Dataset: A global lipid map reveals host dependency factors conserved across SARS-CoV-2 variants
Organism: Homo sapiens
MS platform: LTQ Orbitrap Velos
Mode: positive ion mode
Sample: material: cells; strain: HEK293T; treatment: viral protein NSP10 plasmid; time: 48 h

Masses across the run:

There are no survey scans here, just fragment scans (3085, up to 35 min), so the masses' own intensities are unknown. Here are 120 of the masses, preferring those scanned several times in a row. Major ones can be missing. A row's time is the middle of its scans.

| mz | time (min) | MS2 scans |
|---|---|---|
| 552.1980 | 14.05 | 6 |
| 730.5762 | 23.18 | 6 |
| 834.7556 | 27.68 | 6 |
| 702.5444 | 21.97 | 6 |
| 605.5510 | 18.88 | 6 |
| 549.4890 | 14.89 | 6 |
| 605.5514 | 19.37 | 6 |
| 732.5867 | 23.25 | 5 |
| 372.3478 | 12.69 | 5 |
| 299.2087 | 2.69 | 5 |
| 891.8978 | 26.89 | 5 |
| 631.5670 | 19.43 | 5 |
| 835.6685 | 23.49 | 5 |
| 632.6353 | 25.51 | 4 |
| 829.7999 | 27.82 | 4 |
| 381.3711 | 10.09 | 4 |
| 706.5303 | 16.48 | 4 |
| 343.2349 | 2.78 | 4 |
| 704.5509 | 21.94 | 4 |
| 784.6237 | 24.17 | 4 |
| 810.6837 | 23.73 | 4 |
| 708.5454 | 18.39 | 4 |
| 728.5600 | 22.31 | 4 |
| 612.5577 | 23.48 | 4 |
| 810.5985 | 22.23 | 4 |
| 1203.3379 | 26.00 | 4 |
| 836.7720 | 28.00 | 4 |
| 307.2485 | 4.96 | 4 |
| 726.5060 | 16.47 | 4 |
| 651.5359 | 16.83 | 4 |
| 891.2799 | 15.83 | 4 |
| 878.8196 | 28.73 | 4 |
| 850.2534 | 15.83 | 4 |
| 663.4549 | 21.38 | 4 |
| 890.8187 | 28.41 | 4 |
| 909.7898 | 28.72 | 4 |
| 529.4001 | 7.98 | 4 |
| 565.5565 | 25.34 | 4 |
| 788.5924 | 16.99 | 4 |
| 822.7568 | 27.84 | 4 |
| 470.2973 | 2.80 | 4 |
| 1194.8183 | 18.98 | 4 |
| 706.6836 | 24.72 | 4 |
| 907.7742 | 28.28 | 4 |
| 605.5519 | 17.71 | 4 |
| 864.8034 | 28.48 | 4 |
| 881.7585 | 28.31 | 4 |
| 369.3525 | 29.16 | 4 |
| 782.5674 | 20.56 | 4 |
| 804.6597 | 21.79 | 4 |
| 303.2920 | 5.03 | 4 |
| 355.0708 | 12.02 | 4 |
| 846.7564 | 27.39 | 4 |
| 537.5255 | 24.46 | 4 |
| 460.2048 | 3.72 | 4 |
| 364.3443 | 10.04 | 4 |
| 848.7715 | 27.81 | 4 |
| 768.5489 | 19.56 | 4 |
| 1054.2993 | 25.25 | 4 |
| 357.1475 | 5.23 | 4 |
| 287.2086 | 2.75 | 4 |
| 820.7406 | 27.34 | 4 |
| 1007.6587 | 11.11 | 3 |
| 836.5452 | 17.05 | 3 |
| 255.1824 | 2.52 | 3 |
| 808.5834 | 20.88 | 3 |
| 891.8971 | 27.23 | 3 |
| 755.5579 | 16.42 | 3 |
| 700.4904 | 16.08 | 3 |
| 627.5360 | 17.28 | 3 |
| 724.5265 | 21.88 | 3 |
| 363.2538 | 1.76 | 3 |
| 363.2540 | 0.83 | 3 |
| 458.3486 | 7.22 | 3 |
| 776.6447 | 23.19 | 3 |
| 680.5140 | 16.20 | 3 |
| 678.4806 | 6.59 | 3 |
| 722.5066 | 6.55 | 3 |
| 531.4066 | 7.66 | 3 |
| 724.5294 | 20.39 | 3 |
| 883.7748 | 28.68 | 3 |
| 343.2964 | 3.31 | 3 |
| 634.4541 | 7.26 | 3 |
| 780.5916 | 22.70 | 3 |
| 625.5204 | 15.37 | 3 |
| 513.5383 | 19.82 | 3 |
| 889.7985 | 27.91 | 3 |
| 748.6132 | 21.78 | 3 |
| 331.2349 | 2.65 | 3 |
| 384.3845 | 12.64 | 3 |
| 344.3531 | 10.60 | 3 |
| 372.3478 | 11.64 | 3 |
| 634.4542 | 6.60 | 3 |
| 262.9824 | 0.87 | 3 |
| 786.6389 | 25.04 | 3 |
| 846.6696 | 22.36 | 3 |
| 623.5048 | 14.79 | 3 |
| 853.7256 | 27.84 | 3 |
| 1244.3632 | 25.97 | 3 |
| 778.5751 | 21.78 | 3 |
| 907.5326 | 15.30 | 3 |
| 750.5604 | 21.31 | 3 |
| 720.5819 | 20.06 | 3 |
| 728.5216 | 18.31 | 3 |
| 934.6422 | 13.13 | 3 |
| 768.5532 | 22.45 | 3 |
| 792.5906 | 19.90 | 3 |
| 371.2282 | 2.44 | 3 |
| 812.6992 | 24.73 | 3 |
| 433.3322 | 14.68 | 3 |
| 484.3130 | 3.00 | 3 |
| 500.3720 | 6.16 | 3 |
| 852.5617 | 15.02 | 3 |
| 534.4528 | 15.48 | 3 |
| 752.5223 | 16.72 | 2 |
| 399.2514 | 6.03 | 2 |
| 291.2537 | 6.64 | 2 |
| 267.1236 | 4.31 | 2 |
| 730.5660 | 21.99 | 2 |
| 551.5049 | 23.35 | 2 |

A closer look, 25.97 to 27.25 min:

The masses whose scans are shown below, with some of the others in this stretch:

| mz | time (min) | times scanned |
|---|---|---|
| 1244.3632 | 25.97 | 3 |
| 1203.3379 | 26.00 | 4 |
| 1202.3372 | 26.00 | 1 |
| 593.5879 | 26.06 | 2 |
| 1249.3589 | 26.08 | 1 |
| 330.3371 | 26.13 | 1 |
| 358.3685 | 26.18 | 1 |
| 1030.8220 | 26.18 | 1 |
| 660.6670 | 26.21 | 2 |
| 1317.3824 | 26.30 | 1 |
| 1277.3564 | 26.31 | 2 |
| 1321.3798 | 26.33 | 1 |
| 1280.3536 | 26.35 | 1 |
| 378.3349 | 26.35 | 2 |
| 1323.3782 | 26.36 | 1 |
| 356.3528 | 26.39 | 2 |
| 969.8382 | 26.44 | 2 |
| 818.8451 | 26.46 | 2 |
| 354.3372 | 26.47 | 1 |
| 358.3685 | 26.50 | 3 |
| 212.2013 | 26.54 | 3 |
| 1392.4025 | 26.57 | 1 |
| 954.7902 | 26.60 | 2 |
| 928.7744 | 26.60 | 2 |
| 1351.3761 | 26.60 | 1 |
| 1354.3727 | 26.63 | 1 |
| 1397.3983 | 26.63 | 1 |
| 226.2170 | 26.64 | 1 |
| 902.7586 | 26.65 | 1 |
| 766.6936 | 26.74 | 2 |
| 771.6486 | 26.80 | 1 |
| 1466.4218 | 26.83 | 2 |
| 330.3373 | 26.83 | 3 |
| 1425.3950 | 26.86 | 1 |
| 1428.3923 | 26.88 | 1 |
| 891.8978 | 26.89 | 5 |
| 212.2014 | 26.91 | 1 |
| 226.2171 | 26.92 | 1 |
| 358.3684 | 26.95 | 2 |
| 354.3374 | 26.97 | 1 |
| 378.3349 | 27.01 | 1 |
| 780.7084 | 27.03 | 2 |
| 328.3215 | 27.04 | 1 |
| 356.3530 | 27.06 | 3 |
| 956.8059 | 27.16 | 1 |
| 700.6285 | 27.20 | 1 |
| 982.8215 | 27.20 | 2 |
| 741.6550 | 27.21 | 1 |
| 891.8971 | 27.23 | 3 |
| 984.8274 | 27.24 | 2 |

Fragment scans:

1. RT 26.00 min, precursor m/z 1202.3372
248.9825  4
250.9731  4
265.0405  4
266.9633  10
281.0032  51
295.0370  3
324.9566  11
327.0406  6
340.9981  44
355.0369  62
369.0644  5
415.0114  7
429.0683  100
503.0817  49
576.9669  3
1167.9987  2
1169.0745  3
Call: Reads as siloxane background ion. A better scan would help confirm this.

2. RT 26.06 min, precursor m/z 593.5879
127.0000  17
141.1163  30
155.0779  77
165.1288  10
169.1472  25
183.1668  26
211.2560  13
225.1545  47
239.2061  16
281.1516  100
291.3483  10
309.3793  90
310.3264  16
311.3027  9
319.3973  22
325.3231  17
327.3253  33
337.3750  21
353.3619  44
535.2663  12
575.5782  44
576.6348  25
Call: Best ion formula, uncertain: C39H77O3+. This ion alone may not settle the call. Much of the strong signal is not assigned to this ion.

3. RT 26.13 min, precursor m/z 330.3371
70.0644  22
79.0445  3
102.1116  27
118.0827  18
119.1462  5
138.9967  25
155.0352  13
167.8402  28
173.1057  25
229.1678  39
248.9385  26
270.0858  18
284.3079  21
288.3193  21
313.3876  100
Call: Best ion formula, uncertain: C20H44NO2+. Much of the strong signal is not assigned to this ion.

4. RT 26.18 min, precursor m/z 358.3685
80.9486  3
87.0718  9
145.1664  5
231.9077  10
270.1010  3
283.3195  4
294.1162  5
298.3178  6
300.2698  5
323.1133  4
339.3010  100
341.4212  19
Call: Best ion formula, uncertain: C22H48NO2+. Much of the strong signal is not assigned to this ion.

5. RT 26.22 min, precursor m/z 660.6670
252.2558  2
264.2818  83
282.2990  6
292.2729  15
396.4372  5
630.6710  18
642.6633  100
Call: Composition C44H86NO2+; not identified further. A better scan would help confirm this.

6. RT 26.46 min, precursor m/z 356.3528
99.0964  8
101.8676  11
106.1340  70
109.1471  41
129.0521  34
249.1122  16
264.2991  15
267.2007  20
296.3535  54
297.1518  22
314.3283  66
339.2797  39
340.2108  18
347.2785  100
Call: Composition C22H46NO2+; not identified further. Much of the strong signal is not assigned to this ion.

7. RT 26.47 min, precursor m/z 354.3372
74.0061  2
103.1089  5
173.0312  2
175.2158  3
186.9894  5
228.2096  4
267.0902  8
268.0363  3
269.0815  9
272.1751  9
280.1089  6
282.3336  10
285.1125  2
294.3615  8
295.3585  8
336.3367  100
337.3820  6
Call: Best ion formula, uncertain: C22H44NO2+. A better scan would help confirm this. Much of the strong signal is not assigned to this ion.

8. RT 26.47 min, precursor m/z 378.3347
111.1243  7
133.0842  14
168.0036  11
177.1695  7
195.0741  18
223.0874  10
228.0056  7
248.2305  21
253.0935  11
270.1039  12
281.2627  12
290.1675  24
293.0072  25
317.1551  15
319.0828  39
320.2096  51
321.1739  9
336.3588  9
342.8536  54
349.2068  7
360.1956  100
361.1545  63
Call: Composition C22H45NNaO2+; not identified further. This ion alone may not settle the call. Much of the strong signal is not assigned to this ion.

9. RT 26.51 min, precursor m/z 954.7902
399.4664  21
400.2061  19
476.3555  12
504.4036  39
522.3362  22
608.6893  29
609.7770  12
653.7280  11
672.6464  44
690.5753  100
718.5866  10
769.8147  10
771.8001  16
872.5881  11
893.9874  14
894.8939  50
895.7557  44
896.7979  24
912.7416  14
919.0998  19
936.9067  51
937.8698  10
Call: Best ion formula, uncertain: C56H109NO8P+. This ion alone may not settle the call.

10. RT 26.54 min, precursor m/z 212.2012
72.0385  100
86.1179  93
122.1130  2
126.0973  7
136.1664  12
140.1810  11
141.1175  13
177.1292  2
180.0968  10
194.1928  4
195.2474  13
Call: Best ion formula, uncertain: C13H26NO+. A better scan would help confirm this. Much of the strong signal is not assigned to this ion.

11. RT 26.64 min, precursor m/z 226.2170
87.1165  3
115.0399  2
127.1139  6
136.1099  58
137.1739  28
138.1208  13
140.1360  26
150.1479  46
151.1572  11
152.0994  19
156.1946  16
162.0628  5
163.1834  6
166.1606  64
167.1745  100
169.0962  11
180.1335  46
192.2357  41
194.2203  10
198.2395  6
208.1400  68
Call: Best ion formula, uncertain: C14H28NO+. A better scan would help confirm this. Much of the strong signal is not assigned to this ion.

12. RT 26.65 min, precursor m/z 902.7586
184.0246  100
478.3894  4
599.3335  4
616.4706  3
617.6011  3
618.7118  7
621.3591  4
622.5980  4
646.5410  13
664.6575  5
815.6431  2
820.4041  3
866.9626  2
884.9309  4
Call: A weak lead: PC 44:0, C52H104NO8P, [M+H]+. A better scan would help confirm this.
Annotated peaks:
  m/z 184.0246 C7H6NO5+
  m/z 478.3894 C29H52NO4+

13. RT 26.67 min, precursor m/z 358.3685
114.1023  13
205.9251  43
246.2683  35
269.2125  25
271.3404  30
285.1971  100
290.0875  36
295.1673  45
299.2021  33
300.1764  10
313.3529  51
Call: Best ion formula, uncertain: C22H48NO2+. Much of the strong signal is not assigned to this ion.

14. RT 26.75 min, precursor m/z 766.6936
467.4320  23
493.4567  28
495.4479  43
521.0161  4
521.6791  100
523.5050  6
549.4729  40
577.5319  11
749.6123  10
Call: Best ion formula, uncertain: C47H92NO6+.

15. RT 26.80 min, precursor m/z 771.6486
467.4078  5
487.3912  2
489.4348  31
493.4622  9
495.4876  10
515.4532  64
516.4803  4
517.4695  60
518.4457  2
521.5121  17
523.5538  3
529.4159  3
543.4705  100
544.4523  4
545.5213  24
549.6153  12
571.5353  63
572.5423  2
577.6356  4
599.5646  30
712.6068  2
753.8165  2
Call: Composition C47H88NaO6+; not identified further. This ion alone may not settle the call.

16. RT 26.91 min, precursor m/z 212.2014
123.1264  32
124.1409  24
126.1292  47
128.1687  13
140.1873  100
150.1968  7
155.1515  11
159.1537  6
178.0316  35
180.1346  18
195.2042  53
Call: Best ion formula, uncertain: C13H26NO+. Much of the strong signal is not assigned to this ion.

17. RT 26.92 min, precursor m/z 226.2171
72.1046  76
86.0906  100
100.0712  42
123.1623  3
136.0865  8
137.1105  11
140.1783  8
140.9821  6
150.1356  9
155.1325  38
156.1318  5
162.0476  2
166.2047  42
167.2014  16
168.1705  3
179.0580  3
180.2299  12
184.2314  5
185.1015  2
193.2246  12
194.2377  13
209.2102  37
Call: Best ion formula, uncertain: C14H28NO+. A better scan would help confirm this. Much of the strong signal is not assigned to this ion.

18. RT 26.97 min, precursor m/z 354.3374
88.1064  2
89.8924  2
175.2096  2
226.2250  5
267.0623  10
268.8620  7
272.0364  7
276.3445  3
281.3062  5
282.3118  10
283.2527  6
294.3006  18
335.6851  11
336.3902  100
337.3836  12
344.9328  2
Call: Best ion formula, uncertain: C22H44NO2+. Much of the strong signal is not assigned to this ion.

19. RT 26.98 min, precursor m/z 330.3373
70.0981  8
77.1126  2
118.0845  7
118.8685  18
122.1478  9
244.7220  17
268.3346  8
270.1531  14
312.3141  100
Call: Best ion formula, uncertain: C20H44NO2+. Much of the strong signal is not assigned to this ion.

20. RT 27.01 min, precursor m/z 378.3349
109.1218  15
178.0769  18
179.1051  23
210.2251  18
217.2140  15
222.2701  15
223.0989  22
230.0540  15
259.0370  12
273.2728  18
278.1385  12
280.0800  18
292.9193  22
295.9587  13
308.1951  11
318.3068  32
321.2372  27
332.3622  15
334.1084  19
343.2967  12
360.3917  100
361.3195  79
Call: Composition C22H45NNaO2+; not identified further. This ion alone may not settle the call. Much of the strong signal is not assigned to this ion.

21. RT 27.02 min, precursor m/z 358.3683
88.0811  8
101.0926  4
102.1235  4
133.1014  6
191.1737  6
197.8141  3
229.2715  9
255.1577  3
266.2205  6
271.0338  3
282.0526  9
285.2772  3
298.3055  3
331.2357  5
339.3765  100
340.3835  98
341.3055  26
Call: Best ion formula, uncertain: C22H48NO2+. A better scan would help confirm this.

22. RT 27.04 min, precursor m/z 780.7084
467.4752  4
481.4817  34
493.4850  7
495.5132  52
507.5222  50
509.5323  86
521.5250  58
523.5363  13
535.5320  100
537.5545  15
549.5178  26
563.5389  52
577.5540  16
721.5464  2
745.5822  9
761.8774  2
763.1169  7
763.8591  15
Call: Best ion formula, uncertain: C48H94NO6+.

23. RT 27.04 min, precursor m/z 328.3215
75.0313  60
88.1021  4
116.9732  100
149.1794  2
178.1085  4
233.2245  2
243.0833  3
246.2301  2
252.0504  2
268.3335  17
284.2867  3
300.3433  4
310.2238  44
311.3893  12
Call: Composition C20H42NO2+; not identified further. Much of the strong signal is not assigned to this ion.

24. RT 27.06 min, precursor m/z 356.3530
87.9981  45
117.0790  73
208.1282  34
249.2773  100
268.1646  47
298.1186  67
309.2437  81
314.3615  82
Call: Best ion formula, uncertain: C22H46NO2+.

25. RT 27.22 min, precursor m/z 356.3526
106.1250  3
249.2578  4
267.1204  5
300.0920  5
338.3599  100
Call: Composition C22H46NO2+; not identified further. Much of the strong signal is not assigned to this ion.

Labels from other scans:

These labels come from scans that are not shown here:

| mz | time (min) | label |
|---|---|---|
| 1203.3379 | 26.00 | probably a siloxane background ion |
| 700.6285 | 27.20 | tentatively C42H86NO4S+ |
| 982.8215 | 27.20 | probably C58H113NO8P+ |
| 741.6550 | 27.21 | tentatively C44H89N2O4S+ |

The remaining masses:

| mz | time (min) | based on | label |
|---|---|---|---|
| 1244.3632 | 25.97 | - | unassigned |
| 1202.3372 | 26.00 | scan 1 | probably a siloxane background ion |
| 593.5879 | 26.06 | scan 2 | tentatively C39H77O3+ (the spectrum may be mixed) |
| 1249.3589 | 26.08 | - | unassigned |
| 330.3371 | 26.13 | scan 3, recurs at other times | tentatively C20H44NO2+ (the spectrum may be mixed) (perhaps background, or a peak's tail) |
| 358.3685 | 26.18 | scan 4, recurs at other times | tentatively C22H48NO2+ (the spectrum may be mixed) (perhaps background, or a peak's tail) |
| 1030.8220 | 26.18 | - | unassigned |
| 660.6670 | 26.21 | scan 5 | probably C44H86NO2+ |
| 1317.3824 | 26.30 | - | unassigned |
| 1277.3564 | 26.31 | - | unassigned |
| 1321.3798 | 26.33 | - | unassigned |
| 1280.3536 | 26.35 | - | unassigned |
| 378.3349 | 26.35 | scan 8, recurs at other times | probably C22H45NNaO2+ (the spectrum may be mixed) (perhaps background, or a peak's tail) |
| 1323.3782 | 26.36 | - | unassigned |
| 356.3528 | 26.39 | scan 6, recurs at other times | probably C22H46NO2+ (the spectrum may be mixed) (perhaps background, or a peak's tail) |
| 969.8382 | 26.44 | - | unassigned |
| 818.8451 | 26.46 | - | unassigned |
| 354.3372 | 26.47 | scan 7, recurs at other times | tentatively C22H44NO2+ (the spectrum may be mixed) (perhaps background, or a peak's tail) |
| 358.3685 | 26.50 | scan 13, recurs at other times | tentatively C22H48NO2+ (the spectrum may be mixed) (perhaps background, or a peak's tail) |
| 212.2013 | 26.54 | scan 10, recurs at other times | tentatively C13H26NO+ (the spectrum may be mixed) (perhaps background, or a peak's tail) |
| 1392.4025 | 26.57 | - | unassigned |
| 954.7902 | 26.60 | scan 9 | tentatively C56H109NO8P+ |
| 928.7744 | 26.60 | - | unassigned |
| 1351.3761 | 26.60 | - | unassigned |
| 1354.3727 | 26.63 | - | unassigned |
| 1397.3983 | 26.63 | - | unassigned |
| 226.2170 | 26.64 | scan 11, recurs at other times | tentatively C14H28NO+ (the spectrum may be mixed) (perhaps background, or a peak's tail) |
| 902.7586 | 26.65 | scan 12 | tentatively PC 44:0, C52H104NO8P [M+H]+ |
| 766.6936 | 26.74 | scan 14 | tentatively C47H92NO6+ |
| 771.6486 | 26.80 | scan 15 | probably C47H88NaO6+ |
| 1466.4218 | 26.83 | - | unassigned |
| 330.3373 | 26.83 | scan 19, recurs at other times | tentatively C20H44NO2+ (the spectrum may be mixed) (perhaps background, or a peak's tail) |
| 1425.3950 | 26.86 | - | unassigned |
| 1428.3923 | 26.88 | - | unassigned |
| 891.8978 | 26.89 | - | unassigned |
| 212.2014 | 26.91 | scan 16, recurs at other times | tentatively C13H26NO+ (the spectrum may be mixed) (perhaps background, or a peak's tail) |
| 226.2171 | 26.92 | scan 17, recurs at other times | tentatively C14H28NO+ (the spectrum may be mixed) (perhaps background, or a peak's tail) |
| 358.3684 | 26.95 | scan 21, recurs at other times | tentatively C22H48NO2+ (perhaps background, or a peak's tail) |
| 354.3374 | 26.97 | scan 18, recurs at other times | tentatively C22H44NO2+ (the spectrum may be mixed) (perhaps background, or a peak's tail) |
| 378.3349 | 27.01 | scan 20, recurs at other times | probably C22H45NNaO2+ (the spectrum may be mixed) (perhaps background, or a peak's tail) |
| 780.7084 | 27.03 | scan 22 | tentatively C48H94NO6+ |
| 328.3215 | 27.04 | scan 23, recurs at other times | probably C20H42NO2+ (the spectrum may be mixed) (perhaps background, or a peak's tail) |
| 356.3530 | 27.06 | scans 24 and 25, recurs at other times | tentatively C22H46NO2+ (perhaps background, or a peak's tail) |
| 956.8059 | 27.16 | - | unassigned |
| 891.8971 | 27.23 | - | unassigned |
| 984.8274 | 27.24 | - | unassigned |